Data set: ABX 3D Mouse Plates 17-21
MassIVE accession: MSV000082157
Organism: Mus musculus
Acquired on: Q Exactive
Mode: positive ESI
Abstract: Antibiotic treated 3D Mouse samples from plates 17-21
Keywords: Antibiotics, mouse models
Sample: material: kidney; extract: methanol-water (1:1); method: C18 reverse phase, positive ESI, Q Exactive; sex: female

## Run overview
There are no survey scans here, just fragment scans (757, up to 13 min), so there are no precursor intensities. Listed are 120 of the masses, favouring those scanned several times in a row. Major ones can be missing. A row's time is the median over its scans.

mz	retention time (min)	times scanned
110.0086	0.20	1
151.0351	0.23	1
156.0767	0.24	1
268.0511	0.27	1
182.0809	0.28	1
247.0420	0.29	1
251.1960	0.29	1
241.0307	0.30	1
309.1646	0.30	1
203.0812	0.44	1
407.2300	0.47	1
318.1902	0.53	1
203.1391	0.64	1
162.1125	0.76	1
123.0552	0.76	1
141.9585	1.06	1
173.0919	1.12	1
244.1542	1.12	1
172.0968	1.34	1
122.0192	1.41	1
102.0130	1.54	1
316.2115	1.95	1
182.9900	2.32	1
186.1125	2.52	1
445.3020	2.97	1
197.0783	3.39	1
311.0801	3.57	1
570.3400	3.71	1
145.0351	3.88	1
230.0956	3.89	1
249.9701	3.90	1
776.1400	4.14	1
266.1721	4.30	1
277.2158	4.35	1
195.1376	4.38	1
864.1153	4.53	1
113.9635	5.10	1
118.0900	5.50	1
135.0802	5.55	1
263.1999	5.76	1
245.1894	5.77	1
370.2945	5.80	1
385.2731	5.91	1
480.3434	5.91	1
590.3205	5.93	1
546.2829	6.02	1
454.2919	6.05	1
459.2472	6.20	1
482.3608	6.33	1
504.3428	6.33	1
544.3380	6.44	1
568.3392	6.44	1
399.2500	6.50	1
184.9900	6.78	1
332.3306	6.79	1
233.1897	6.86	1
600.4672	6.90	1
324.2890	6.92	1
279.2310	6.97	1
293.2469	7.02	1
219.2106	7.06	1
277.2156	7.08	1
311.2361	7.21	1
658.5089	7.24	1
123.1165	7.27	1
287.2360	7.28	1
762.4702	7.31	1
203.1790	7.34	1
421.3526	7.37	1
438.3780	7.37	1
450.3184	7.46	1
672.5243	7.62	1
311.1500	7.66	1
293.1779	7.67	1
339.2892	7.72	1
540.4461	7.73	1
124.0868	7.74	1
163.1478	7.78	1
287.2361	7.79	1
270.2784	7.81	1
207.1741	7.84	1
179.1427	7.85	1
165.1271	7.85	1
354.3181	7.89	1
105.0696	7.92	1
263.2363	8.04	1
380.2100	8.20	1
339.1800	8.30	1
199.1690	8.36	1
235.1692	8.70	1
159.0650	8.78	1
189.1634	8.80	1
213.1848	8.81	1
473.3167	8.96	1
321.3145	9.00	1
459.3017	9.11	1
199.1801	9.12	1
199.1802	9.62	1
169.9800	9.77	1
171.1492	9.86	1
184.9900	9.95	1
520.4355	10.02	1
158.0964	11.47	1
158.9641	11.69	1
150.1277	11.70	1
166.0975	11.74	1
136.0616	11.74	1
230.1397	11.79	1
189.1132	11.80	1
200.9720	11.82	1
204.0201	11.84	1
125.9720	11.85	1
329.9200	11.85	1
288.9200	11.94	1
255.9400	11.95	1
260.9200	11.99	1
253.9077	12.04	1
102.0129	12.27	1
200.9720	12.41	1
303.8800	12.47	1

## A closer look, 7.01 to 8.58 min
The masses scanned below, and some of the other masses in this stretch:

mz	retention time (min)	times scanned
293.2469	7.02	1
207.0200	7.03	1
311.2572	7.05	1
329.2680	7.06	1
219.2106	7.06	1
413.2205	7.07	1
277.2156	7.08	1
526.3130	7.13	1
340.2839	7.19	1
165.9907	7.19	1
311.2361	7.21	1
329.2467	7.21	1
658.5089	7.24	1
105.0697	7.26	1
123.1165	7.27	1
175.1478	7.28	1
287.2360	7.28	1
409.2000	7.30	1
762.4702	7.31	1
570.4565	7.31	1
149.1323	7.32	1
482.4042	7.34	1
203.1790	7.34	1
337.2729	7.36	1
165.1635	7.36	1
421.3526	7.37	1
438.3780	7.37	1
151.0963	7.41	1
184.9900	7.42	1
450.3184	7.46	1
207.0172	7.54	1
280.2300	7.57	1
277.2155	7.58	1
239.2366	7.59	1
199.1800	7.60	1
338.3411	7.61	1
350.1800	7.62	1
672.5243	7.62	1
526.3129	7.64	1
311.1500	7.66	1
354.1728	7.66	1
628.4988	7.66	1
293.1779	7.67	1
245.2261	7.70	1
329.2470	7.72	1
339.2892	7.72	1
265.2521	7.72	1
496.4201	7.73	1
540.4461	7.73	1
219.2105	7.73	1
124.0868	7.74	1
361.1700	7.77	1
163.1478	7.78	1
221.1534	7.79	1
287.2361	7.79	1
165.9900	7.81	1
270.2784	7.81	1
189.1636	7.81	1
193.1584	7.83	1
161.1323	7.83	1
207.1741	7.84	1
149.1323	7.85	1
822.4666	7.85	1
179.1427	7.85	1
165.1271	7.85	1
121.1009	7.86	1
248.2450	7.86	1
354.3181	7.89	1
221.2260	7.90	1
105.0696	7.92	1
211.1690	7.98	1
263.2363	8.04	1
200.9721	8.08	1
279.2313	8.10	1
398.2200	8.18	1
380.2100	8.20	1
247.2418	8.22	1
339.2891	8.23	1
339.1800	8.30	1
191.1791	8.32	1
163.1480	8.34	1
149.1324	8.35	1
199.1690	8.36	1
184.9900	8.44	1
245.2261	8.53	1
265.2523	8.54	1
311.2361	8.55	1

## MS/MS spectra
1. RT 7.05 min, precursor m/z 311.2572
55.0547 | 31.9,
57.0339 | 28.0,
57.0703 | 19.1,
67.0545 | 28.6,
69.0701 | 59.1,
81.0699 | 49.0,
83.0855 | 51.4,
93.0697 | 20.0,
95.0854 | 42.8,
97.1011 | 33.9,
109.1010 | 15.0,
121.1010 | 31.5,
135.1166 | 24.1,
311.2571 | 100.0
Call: Composition C19H35O3+; not identified further. Likely class: Glycerolipids.
Peak assignments: 55.0547 C4H7+; 57.0339 C3H5O+; 57.0703 C4H9+; 67.0545 C5H7+; 69.0701 C5H9+; 81.0699 C6H9+; 83.0855 C6H11+; 93.0697 C7H9+; 95.0854 C7H11+; 97.1011 C7H13+; 109.1010 C8H13+; 121.1010 C9H13+; 135.1166 C10H15+; 311.2571 C19H35O3+ precursor

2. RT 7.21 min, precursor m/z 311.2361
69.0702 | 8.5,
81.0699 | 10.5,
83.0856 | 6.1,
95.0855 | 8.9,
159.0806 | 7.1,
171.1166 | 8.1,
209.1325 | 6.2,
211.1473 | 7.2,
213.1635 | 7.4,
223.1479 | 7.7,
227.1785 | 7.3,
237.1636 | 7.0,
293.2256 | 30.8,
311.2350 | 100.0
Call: Ion formula probably C22H31O+.
Peak assignments: 69.0702 C5H9+; 81.0699 C6H9+; 83.0856 C6H11+; 95.0855 C7H11+; 159.0806 C11H11O+; 171.1166 C13H15+; 209.1325 C16H17+; 211.1473 C16H19+; 213.1635 C16H21+; 223.1479 C17H19+; 227.1785 C17H23+; 237.1636 C18H21+; 293.2256 C22H29+; 311.2350 C22H31O+ precursor

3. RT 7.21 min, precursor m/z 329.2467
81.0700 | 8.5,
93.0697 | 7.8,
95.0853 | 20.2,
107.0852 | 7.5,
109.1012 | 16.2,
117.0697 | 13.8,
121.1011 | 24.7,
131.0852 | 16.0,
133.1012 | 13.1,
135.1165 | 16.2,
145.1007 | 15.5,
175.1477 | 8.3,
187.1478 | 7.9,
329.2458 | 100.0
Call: Composition C22H33O2+; not identified further.
Peak assignments: 81.0700 C6H9+; 93.0697 C7H9+; 95.0853 C7H11+; 107.0852 C8H11+; 109.1012 C8H13+; 117.0697 C9H9+; 121.1011 C9H13+; 131.0852 C10H11+; 133.1012 C10H13+; 135.1165 C10H15+; 145.1007 C11H13+; 175.1477 C13H19+; 187.1478 C14H19+; 329.2458 C22H33O2+ precursor

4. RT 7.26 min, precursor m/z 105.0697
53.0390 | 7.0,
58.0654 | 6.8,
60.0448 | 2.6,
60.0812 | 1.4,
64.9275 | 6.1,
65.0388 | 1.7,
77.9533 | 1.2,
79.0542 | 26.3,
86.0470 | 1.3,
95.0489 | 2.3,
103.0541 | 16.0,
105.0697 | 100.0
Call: Composition C8H9+; not identified further.
Peak assignments: 53.0390 C4H5+; 65.0388 C5H5+; 79.0542 C6H7+; 105.0697 C8H9+ precursor

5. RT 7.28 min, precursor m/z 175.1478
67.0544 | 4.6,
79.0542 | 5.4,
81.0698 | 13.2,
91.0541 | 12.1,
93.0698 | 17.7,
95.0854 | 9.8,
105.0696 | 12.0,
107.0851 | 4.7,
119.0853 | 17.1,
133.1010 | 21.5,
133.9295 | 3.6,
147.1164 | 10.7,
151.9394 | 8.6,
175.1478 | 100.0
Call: Composition C13H19+; not identified further.
Peak assignments: 67.0544 C5H7+; 79.0542 C6H7+; 81.0698 C6H9+; 91.0541 C7H7+; 93.0698 C7H9+; 95.0854 C7H11+; 105.0696 C8H9+; 107.0851 C8H11+; 119.0853 C9H11+; 133.1010 C10H13+; 147.1164 C11H15+; 175.1478 C13H19+ precursor

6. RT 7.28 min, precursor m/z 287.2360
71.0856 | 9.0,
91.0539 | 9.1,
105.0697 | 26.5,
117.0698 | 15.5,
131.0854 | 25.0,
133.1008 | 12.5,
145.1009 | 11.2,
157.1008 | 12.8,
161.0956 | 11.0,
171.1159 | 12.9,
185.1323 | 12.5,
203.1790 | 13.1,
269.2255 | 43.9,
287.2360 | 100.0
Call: Composition C20H31O+; not identified further.
Peak assignments: 71.0856 C5H11+; 91.0539 C7H7+; 105.0697 C8H9+; 117.0698 C9H9+; 131.0854 C10H11+; 133.1008 C10H13+; 145.1009 C11H13+; 157.1008 C12H13+; 161.0956 C11H13O+; 171.1159 C13H15+; 185.1323 C14H17+; 203.1790 C15H23+; 269.2255 C20H29+; 287.2360 C20H31O+ precursor

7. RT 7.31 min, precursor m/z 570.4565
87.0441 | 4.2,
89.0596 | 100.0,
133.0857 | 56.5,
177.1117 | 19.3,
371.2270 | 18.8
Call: C29H64NO9+; most likely C29H60O9 as [M+NH4]+. No structure assigned. Likely class: Organooxygen compounds.
Peak assignments: 87.0441 C4H7O2+; 89.0596 C4H9O2+; 133.0857 C6H13O3+; 177.1117 C8H17O4+; 371.2270 C16H35O9+
Candidates for C29H60O9 [M+NH4]+, with the chance of each: CCCCCCCCCCCC(C)OCCOCCOCCOCCOCCOCCOCCOCCO (26%); CCCCCCCCCCCCCOCCOCCOCCOCCOCCOCCOCCOCCO (14%); CCCCCCCCCCC(CC)OCCOCCOCCOCCOCCOCCOCCOCCO (in silico) (4%); CCCCCCC(CCCCCC)OCCOCCOCCOCCOCCOCCOCCOCCO (in silico) (3%); none of these (53%)

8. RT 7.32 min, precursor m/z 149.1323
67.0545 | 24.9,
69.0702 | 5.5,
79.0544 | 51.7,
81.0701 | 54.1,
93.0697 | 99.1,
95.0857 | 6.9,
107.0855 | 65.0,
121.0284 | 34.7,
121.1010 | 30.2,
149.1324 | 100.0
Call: Composition C11H17+; not identified further.
Peak assignments: 67.0545 C5H7+; 69.0702 C5H9+; 79.0544 C6H7+; 81.0701 C6H9+; 93.0697 C7H9+; 95.0857 C7H11+; 107.0855 C8H11+; 121.1010 C9H13+; 149.1324 C11H17+ precursor

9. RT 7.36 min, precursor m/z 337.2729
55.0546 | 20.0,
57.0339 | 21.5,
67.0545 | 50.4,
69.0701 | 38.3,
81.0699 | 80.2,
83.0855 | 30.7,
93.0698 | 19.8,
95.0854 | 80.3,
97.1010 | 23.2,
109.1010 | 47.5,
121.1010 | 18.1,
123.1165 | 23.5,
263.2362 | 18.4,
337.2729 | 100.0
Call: Composition C21H37O3+; not identified further.
Peak assignments: 55.0546 C4H7+; 57.0339 C3H5O+; 67.0545 C5H7+; 69.0701 C5H9+; 81.0699 C6H9+; 83.0855 C6H11+; 93.0698 C7H9+; 95.0854 C7H11+; 97.1010 C7H13+; 109.1010 C8H13+; 121.1010 C9H13+; 123.1165 C9H15+; 263.2362 C18H31O+; 337.2729 C21H37O3+ precursor

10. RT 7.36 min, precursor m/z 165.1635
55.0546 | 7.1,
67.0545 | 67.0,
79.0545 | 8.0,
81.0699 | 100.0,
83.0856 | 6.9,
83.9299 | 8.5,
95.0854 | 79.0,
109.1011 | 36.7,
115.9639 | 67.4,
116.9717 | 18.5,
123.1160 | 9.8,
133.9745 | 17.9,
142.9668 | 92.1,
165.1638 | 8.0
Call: Composition C12H21+; not identified further.
Peak assignments: 55.0546 C4H7+; 67.0545 C5H7+; 79.0545 C6H7+; 81.0699 C6H9+; 83.0856 C6H11+; 95.0854 C7H11+; 109.1011 C8H13+; 123.1160 C9H15+; 165.1638 C12H21+ precursor

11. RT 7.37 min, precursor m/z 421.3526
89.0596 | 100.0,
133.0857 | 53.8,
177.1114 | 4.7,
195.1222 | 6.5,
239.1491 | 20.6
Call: C23H49O6+; most likely C23H48O6 as [M+H]+. No structure assigned. Likely class: Organooxygen compounds.
Peak assignments: 195.1222 C8H19O5+; 239.1491 C10H23O6+
Candidates for C23H48O6 [M+H]+, with the chance of each: 2-[2-[2-[2-(2-tridecoxyethoxy)ethoxy]ethoxy]ethoxy]ethanol, CCCCCCCCCCCCCOCCOCCOCCOCCOCCO (16%); CCCCCCCCCCCC(C)OCCOCCOCCOCCOCCO (in silico) (8%); none of these (76%)

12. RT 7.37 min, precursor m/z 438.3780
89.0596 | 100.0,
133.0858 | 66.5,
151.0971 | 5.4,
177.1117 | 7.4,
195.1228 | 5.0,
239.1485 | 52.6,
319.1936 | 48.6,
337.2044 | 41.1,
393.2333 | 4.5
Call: Elutes with scan 11, and together they fit one molecule, C23H48O6, as [M+H]+ there and [M+NH4]+ here. That would make the ion C23H52NO6+.
Peak assignments: 151.0971 C6H15O4+; 195.1228 C8H19O5+; 239.1485 C10H23O6+
Candidates for C23H48O6 [M+NH4]+, with the chance of each: 2-[2-[2-[2-(2-tridecoxyethoxy)ethoxy]ethoxy]ethoxy]ethanol, CCCCCCCCCCCCCOCCOCCOCCOCCOCCO (14%); CCCCCCCCCCCC(C)OCCOCCOCCOCCOCCO (in silico) (9%); CCCCCCCC(CCCCC)OCCOCCOCCOCCOCCO (3%); none of these (74%)

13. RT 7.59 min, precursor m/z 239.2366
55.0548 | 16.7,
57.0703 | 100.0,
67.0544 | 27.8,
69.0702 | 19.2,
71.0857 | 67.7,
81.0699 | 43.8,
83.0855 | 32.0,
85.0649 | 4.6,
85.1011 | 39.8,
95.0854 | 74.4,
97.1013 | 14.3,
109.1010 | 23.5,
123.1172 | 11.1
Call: Composition C16H31O+; not identified further. Likely class: Fatty Acyls.
Peak assignments: 55.0548 C4H7+; 57.0703 C4H9+; 67.0544 C5H7+; 69.0702 C5H9+; 71.0857 C5H11+; 81.0699 C6H9+; 83.0855 C6H11+; 85.0649 C5H9O+; 85.1011 C6H13+; 95.0854 C7H11+; 97.1013 C7H13+; 109.1010 C8H13+; 123.1172 C9H15+

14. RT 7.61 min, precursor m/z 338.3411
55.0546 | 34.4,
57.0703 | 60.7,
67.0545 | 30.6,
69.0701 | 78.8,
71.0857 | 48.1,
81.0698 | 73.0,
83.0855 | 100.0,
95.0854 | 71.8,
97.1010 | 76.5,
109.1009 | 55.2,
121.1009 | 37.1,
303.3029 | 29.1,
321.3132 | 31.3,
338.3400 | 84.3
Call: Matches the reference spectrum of FA 22:1 amide: C22H43NO, ion [M+H]+. Double-bond position and branching are not determined. Belongs to fatty acid amide.
Peak assignments: 55.0546 C4H7+; 57.0703 C4H9+; 67.0545 C5H7+; 69.0701 C5H9+; 71.0857 C5H11+; 81.0698 C6H9+; 83.0855 C6H11+; 95.0854 C7H11+; 97.1010 C7H13+; 109.1009 C8H13+; 121.1009 C9H13+; 338.3400 C22H44NO+ precursor

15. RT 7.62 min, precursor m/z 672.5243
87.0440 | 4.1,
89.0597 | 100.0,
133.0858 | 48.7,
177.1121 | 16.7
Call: C34H74NO11+; most likely C34H70O11 as [M+NH4]+. No structure assigned. Likely class: Organooxygen compounds.
Peak assignments: 87.0440 C4H7O2+; 89.0597 C4H9O2+; 133.0858 C6H13O3+; 177.1121 C8H17O4+
Candidates for C34H70O11 [M+NH4]+, with the chance of each: CCCCCCCCCCCCCCOCCOCCOCCOCCOCCOCCOCCOCCOCCOCCO (28%); CCCCCCCCCCCCC(C)OCCOCCOCCOCCOCCOCCOCCOCCOCCOCCO (in silico) (5%); none of these (67%)

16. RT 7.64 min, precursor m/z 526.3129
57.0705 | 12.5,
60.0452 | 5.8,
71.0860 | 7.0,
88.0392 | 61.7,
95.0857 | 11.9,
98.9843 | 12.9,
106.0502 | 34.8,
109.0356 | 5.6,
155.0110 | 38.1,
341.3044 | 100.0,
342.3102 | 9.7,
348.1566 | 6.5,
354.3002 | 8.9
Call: Lipid LPS 18:0 (C24H48NO9P, [M+H]+); chains and positions are not fixed.
Peak assignments: 57.0705 C4H9+; 60.0452 C2H6NO+; 71.0860 C5H11+; 88.0392 C3H6NO2+; 95.0857 C7H11+; 98.9843 H4O4P+; 106.0502 C3H8NO3+; 155.0110 C3H8O5P+; 341.3044 C21H41O3+; 354.3002 C21H40NO3+

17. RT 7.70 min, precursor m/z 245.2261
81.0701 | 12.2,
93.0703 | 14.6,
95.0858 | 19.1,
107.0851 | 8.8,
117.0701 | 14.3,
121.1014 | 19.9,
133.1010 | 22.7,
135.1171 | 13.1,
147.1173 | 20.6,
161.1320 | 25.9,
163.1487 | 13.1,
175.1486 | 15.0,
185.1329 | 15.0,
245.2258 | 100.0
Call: Composition C18H29+; not identified further. May be an in-source fragment.
Peak assignments: 81.0701 C6H9+; 93.0703 C7H9+; 95.0858 C7H11+; 107.0851 C8H11+; 117.0701 C9H9+; 121.1014 C9H13+; 133.1010 C10H13+; 135.1171 C10H15+; 147.1173 C11H15+; 161.1320 C12H17+; 163.1487 C12H19+; 175.1486 C13H19+; 245.2258 C18H29+ precursor

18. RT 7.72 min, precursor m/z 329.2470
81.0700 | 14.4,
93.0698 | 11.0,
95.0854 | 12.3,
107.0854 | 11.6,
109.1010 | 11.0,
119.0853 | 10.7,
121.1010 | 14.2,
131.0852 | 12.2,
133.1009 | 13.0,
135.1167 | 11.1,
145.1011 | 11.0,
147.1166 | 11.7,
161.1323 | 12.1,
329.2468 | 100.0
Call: Composition C22H33O2+; not identified further. Likely class: Fatty Acyls.
Peak assignments: 81.0700 C6H9+; 93.0698 C7H9+; 95.0854 C7H11+; 107.0854 C8H11+; 109.1010 C8H13+; 119.0853 C9H11+; 121.1010 C9H13+; 131.0852 C10H11+; 133.1009 C10H13+; 135.1167 C10H15+; 145.1011 C11H13+; 147.1166 C11H15+; 161.1323 C12H17+; 329.2468 C22H33O2+ precursor

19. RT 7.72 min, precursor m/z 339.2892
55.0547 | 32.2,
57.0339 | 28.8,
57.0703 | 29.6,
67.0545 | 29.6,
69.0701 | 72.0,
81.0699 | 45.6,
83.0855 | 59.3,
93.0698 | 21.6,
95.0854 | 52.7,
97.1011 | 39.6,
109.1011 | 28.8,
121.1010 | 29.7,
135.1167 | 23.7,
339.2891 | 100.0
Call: C21H39O3+; most likely C21H40O4 as [M+H-H2O]+. No structure assigned. Likely class: Glycerolipids.
Peak assignments: 55.0547 C4H7+; 57.0339 C3H5O+; 57.0703 C4H9+; 67.0545 C5H7+; 69.0701 C5H9+; 81.0699 C6H9+; 83.0855 C6H11+; 93.0698 C7H9+; 95.0854 C7H11+; 97.1011 C7H13+; 109.1011 C8H13+; 121.1010 C9H13+; 135.1167 C10H15+; 339.2891 C21H39O3+ precursor

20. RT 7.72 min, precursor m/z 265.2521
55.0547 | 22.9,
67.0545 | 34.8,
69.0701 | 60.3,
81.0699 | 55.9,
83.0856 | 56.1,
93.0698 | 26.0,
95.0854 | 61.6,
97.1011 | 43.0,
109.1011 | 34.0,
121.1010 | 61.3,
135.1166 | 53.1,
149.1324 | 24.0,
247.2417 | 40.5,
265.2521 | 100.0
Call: Composition C18H33O+; not identified further. Likely class: Fatty Acyls.
Peak assignments: 55.0547 C4H7+; 67.0545 C5H7+; 69.0701 C5H9+; 81.0699 C6H9+; 83.0856 C6H11+; 93.0698 C7H9+; 95.0854 C7H11+; 97.1011 C7H13+; 109.1011 C8H13+; 121.1010 C9H13+; 135.1166 C10H15+; 149.1324 C11H17+; 247.2417 C18H31+; 265.2521 C18H33O+ precursor

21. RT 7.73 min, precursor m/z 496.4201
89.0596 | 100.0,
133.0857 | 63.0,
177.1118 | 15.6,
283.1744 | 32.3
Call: C26H58NO7+; most likely C26H54O7 as [M+NH4]+. No structure assigned. Likely class: Organooxygen compounds.
Peak assignments: 283.1744 C12H27O7+

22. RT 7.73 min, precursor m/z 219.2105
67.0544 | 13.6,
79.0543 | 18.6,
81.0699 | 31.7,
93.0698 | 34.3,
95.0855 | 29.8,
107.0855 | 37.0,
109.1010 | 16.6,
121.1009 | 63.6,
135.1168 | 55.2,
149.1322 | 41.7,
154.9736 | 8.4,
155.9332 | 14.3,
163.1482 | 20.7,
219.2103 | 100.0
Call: Composition C16H27+; not identified further.
Peak assignments: 67.0544 C5H7+; 79.0543 C6H7+; 81.0699 C6H9+; 93.0698 C7H9+; 95.0855 C7H11+; 107.0855 C8H11+; 109.1010 C8H13+; 121.1009 C9H13+; 135.1168 C10H15+; 149.1322 C11H17+; 163.1482 C12H19+; 219.2103 C16H27+ precursor

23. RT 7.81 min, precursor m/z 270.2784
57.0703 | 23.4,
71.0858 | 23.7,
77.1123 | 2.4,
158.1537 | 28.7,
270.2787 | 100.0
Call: C17H36NO+; most likely C17H35NO as [M+H]+. No structure assigned.
Peak assignments: 57.0703 C4H9+; 71.0858 C5H11+; 158.1537 C9H20NO+; 270.2787 C17H36NO+ precursor
Candidates for C17H35NO [M+H]+, with the chance of each: N,N-bis(2-ethylhexyl)formamide, CCCCC(CC)CN(C=O)CC(CC)CCCC (28%); N,N-dioctylformamide, CCCCCCCCN(C=O)CCCCCCCC (6%); N-octylnonanamide, CCCCCCCCNC(=O)CCCCCCCC (4%); none of these (62%)

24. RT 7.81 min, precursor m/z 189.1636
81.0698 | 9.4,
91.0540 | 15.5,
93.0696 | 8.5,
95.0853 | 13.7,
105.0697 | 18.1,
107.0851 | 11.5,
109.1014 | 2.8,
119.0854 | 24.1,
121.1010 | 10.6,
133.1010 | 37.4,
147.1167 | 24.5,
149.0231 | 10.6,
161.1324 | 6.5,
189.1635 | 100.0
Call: Composition C14H21+; not identified further.
Peak assignments: 81.0698 C6H9+; 91.0540 C7H7+; 93.0696 C7H9+; 95.0853 C7H11+; 105.0697 C8H9+; 107.0851 C8H11+; 109.1014 C8H13+; 119.0854 C9H11+; 121.1010 C9H13+; 133.1010 C10H13+; 147.1167 C11H15+; 161.1324 C12H17+; 189.1635 C14H21+ precursor
Candidates for C14H22O [M+H-H2O]+, with the chance of each: C=C(C)C1CCC2(C)CCC(O)C=C2C1 (9%); CC1(O)CCC2C=CCC3C(C21)C3(C)C (in silico) (3%); CC1=CC2(C=CC(C)O2)C(C(C)C)CC1 (3%); none of these (85%)

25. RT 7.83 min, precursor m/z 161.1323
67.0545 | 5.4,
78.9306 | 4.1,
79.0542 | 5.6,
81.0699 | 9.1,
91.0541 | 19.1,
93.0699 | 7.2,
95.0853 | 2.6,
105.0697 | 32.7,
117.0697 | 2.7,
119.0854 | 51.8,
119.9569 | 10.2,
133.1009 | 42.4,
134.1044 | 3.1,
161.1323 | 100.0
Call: Composition C12H17+; not identified further.
Peak assignments: 67.0545 C5H7+; 79.0542 C6H7+; 81.0699 C6H9+; 91.0541 C7H7+; 93.0699 C7H9+; 95.0853 C7H11+; 105.0697 C8H9+; 117.0697 C9H9+; 119.0854 C9H11+; 133.1009 C10H13+; 161.1323 C12H17+ precursor
Candidates for C12H18O [M+H-H2O]+, with the chance of each: CC1(C)C2CC=C(C3(O)CC3)C1C2 (6%); 2-ethenyl-6-ethylidenebicyclo[2.2.2]octan-2-ol, C=CC1(O)CC2CCC1C(=CC)C2 (6%); none of these (88%)

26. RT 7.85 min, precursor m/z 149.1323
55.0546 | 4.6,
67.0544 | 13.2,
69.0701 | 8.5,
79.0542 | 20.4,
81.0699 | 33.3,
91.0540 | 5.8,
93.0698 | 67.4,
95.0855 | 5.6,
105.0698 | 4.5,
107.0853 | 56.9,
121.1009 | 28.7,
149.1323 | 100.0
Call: Composition C11H17+; not identified further.
Peak assignments: 55.0546 C4H7+; 67.0544 C5H7+; 69.0701 C5H9+; 79.0542 C6H7+; 81.0699 C6H9+; 91.0540 C7H7+; 93.0698 C7H9+; 95.0855 C7H11+; 105.0698 C8H9+; 107.0853 C8H11+; 121.1009 C9H13+; 149.1323 C11H17+ precursor

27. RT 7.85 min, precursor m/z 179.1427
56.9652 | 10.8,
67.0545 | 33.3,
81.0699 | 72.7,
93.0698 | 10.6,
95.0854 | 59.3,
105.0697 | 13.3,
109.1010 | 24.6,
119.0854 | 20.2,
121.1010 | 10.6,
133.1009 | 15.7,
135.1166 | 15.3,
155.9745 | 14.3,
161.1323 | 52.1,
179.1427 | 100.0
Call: Composition C12H19O+; not identified further.
Peak assignments: 67.0545 C5H7+; 81.0699 C6H9+; 93.0698 C7H9+; 95.0854 C7H11+; 105.0697 C8H9+; 109.1010 C8H13+; 119.0854 C9H11+; 121.1010 C9H13+; 133.1009 C10H13+; 135.1166 C10H15+; 161.1323 C12H17+; 179.1427 C12H19O+ precursor

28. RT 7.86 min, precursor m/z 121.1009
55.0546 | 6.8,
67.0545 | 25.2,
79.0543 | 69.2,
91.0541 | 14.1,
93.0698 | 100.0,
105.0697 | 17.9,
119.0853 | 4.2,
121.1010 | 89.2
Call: Composition C9H13+; not identified further.
Peak assignments: 55.0546 C4H7+; 67.0545 C5H7+; 79.0543 C6H7+; 91.0541 C7H7+; 93.0698 C7H9+; 105.0697 C8H9+; 121.1010 C9H13+ precursor

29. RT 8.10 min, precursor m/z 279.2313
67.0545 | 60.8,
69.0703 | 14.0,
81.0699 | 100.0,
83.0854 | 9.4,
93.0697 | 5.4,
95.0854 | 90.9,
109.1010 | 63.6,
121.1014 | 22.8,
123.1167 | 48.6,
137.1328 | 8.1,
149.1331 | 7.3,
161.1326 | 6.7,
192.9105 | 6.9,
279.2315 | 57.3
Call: Composition C18H31O2+; not identified further. Likely class: Fatty Acyls.
Peak assignments: 67.0545 C5H7+; 69.0703 C5H9+; 81.0699 C6H9+; 83.0854 C6H11+; 93.0697 C7H9+; 95.0854 C7H11+; 109.1010 C8H13+; 121.1014 C9H13+; 123.1167 C9H15+; 137.1328 C10H17+; 149.1331 C11H17+; 161.1326 C12H17+; 279.2315 C18H31O2+ precursor

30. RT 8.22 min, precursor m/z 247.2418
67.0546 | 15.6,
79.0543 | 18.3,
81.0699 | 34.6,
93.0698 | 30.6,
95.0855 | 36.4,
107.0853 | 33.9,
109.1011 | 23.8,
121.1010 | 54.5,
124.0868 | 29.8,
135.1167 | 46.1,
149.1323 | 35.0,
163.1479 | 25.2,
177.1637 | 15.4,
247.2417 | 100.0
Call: Composition C18H31+; not identified further.
Peak assignments: 67.0546 C5H7+; 79.0543 C6H7+; 81.0699 C6H9+; 93.0698 C7H9+; 95.0855 C7H11+; 107.0853 C8H11+; 109.1011 C8H13+; 121.1010 C9H13+; 135.1167 C10H15+; 149.1323 C11H17+; 163.1479 C12H19+; 177.1637 C13H21+; 247.2417 C18H31+ precursor

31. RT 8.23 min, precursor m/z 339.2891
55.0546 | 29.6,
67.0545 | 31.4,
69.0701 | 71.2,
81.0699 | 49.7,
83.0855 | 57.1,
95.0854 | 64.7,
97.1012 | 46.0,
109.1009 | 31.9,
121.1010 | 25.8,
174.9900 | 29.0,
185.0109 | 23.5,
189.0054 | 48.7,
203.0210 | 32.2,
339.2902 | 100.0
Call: Composition C21H39O3+; not identified further. Likely class: Glycerolipids.
Peak assignments: 55.0546 C4H7+; 67.0545 C5H7+; 69.0701 C5H9+; 81.0699 C6H9+; 83.0855 C6H11+; 95.0854 C7H11+; 97.1012 C7H13+; 109.1009 C8H13+; 121.1010 C9H13+; 339.2902 C21H39O3+ precursor

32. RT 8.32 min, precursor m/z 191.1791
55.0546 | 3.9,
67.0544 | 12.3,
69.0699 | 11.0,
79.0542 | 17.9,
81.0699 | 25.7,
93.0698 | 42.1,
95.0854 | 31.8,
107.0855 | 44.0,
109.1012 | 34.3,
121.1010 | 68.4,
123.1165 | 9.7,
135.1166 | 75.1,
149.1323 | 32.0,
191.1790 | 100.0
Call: Composition C14H23+; not identified further.
Peak assignments: 55.0546 C4H7+; 67.0544 C5H7+; 69.0699 C5H9+; 79.0542 C6H7+; 81.0699 C6H9+; 93.0698 C7H9+; 95.0854 C7H11+; 107.0855 C8H11+; 109.1012 C8H13+; 121.1010 C9H13+; 123.1165 C9H15+; 135.1166 C10H15+; 149.1323 C11H17+; 191.1790 C14H23+ precursor

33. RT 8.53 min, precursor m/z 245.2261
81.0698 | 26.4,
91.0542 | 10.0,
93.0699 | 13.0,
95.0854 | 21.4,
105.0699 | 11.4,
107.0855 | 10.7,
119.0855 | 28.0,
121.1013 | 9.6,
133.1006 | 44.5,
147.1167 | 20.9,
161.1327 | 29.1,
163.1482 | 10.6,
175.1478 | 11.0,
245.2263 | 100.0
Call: Composition C18H29+; not identified further. May be an in-source fragment.
Peak assignments: 81.0698 C6H9+; 91.0542 C7H7+; 93.0699 C7H9+; 95.0854 C7H11+; 105.0699 C8H9+; 107.0855 C8H11+; 119.0855 C9H11+; 121.1013 C9H13+; 133.1006 C10H13+; 147.1167 C11H15+; 161.1327 C12H17+; 163.1482 C12H19+; 175.1478 C13H19+; 245.2263 C18H29+ precursor

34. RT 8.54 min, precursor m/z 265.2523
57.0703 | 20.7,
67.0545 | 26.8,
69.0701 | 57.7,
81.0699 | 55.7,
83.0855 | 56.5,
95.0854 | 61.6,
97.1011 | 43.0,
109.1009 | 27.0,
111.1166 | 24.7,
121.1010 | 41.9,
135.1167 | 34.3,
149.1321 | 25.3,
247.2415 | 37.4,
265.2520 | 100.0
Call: Lipid FA 18:1 (C18H34O2, [M+H-H2O]+), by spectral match. (fatty acid).
Peak assignments: 57.0703 C4H9+; 67.0545 C5H7+; 69.0701 C5H9+; 81.0699 C6H9+; 83.0855 C6H11+; 95.0854 C7H11+; 97.1011 C7H13+; 109.1009 C8H13+; 111.1166 C8H15+; 121.1010 C9H13+; 135.1167 C10H15+; 149.1321 C11H17+; 247.2415 C18H31+; 265.2520 C18H33O+ precursor

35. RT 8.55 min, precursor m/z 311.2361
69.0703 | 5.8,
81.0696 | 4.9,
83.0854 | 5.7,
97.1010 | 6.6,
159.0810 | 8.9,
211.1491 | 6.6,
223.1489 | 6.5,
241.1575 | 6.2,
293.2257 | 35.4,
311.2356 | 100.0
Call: Composition C22H31O+; not identified further.
Peak assignments: 69.0703 C5H9+; 81.0696 C6H9+; 83.0854 C6H11+; 97.1010 C7H13+; 159.0810 C11H11O+; 241.1575 C17H21O+; 293.2257 C22H29+; 311.2356 C22H31O+ precursor

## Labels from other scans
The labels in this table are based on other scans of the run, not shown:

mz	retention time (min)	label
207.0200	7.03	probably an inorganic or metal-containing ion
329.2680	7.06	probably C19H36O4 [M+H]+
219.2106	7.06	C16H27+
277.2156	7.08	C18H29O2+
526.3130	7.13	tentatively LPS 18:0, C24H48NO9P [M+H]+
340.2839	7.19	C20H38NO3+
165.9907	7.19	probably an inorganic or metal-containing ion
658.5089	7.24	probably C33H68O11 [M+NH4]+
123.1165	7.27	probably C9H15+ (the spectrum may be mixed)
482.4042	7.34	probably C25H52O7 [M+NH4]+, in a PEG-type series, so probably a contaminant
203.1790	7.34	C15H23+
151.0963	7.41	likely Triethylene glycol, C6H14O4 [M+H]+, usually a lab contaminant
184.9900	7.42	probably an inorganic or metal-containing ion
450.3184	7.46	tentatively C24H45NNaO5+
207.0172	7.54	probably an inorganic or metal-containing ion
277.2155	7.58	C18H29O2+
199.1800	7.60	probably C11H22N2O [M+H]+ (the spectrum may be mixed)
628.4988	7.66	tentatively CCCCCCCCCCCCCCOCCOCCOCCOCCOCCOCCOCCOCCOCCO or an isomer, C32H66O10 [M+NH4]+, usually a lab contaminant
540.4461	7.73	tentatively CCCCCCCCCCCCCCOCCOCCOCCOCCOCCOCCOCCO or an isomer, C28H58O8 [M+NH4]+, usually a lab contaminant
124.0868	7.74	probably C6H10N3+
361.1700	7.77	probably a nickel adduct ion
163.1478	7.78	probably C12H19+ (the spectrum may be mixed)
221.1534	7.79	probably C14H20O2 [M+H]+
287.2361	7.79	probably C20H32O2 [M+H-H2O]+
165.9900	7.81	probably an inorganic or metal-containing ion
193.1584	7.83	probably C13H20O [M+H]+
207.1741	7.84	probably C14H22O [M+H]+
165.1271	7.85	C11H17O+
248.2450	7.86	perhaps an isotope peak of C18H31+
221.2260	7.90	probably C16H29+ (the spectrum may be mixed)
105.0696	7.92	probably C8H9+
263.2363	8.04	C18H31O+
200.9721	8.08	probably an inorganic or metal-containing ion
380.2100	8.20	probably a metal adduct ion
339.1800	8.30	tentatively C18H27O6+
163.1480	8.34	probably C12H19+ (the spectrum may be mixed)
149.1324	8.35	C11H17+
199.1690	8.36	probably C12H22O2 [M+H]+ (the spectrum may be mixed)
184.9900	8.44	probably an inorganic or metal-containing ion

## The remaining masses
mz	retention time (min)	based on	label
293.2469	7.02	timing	probably [M+H-2H2O]+ of the molecule that gives 329.2680 (C19H36O4)
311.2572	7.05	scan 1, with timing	probably [M+H-H2O]+ of the molecule that gives 329.2680 (C19H36O4)
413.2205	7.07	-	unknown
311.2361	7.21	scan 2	tentatively C22H31O+
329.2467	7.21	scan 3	C22H33O2+
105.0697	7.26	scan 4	C8H9+
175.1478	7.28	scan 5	C13H19+
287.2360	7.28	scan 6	C20H31O+
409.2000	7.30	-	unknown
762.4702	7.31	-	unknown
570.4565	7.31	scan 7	probably C29H60O9 [M+NH4]+, in a PEG-type series, so probably a contaminant
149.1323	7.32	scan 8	C11H17+
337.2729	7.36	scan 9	C21H37O3+
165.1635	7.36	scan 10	C12H21+
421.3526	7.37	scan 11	probably C23H48O6 [M+H]+
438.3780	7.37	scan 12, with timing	probably [M+NH4]+ of the molecule that gives 421.3526 (C23H48O6)
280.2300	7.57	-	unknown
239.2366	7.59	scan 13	C16H31O+
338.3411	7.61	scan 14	putatively FA 22:1 amide, C22H43NO [M+H]+, usually a lab contaminant
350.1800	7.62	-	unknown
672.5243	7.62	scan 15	probably C34H70O11 [M+NH4]+, in a PEG-type series, so probably a contaminant
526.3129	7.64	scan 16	LPS 18:0, C24H48NO9P [M+H]+
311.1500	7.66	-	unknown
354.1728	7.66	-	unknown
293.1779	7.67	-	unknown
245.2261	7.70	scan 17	C18H29+
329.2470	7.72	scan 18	C22H33O2+
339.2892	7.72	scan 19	probably C21H40O4 [M+H-H2O]+
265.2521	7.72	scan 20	C18H33O+
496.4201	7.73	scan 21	probably C26H54O7 [M+NH4]+, in a PEG-type series, so probably a contaminant
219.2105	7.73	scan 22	C16H27+
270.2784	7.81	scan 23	probably C17H35NO [M+H]+
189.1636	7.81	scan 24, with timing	probably [M+H-H2O]+ of the molecule that gives 207.1741 (C14H22O)
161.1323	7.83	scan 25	C12H17+
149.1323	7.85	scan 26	C11H17+
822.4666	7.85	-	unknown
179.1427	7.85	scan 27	C12H19O+
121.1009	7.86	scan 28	C9H13+
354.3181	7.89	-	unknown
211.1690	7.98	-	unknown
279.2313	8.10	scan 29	C18H31O2+
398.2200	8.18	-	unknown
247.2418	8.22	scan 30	C18H31+
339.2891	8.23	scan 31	C21H39O3+
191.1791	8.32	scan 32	C14H23+
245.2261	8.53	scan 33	C18H29+
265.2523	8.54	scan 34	putatively FA 18:1, C18H34O2 [M+H-H2O]+
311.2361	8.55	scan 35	C22H31O+

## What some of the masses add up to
- At 7.06 min, 3 masses probably come from one molecule, C19H36O4: 329.2680 [M+H]+, 311.2572 [M+H-H2O]+ and 293.2469 [M+H-2H2O]+.
- At 7.37 min, 2 masses probably come from one molecule, C23H48O6: 421.3526 [M+H]+ and 438.3780 [M+NH4]+.
- At 7.84 min, 2 masses probably come from one molecule, C14H22O: 207.1741 [M+H]+ and 189.1636 [M+H-H2O]+.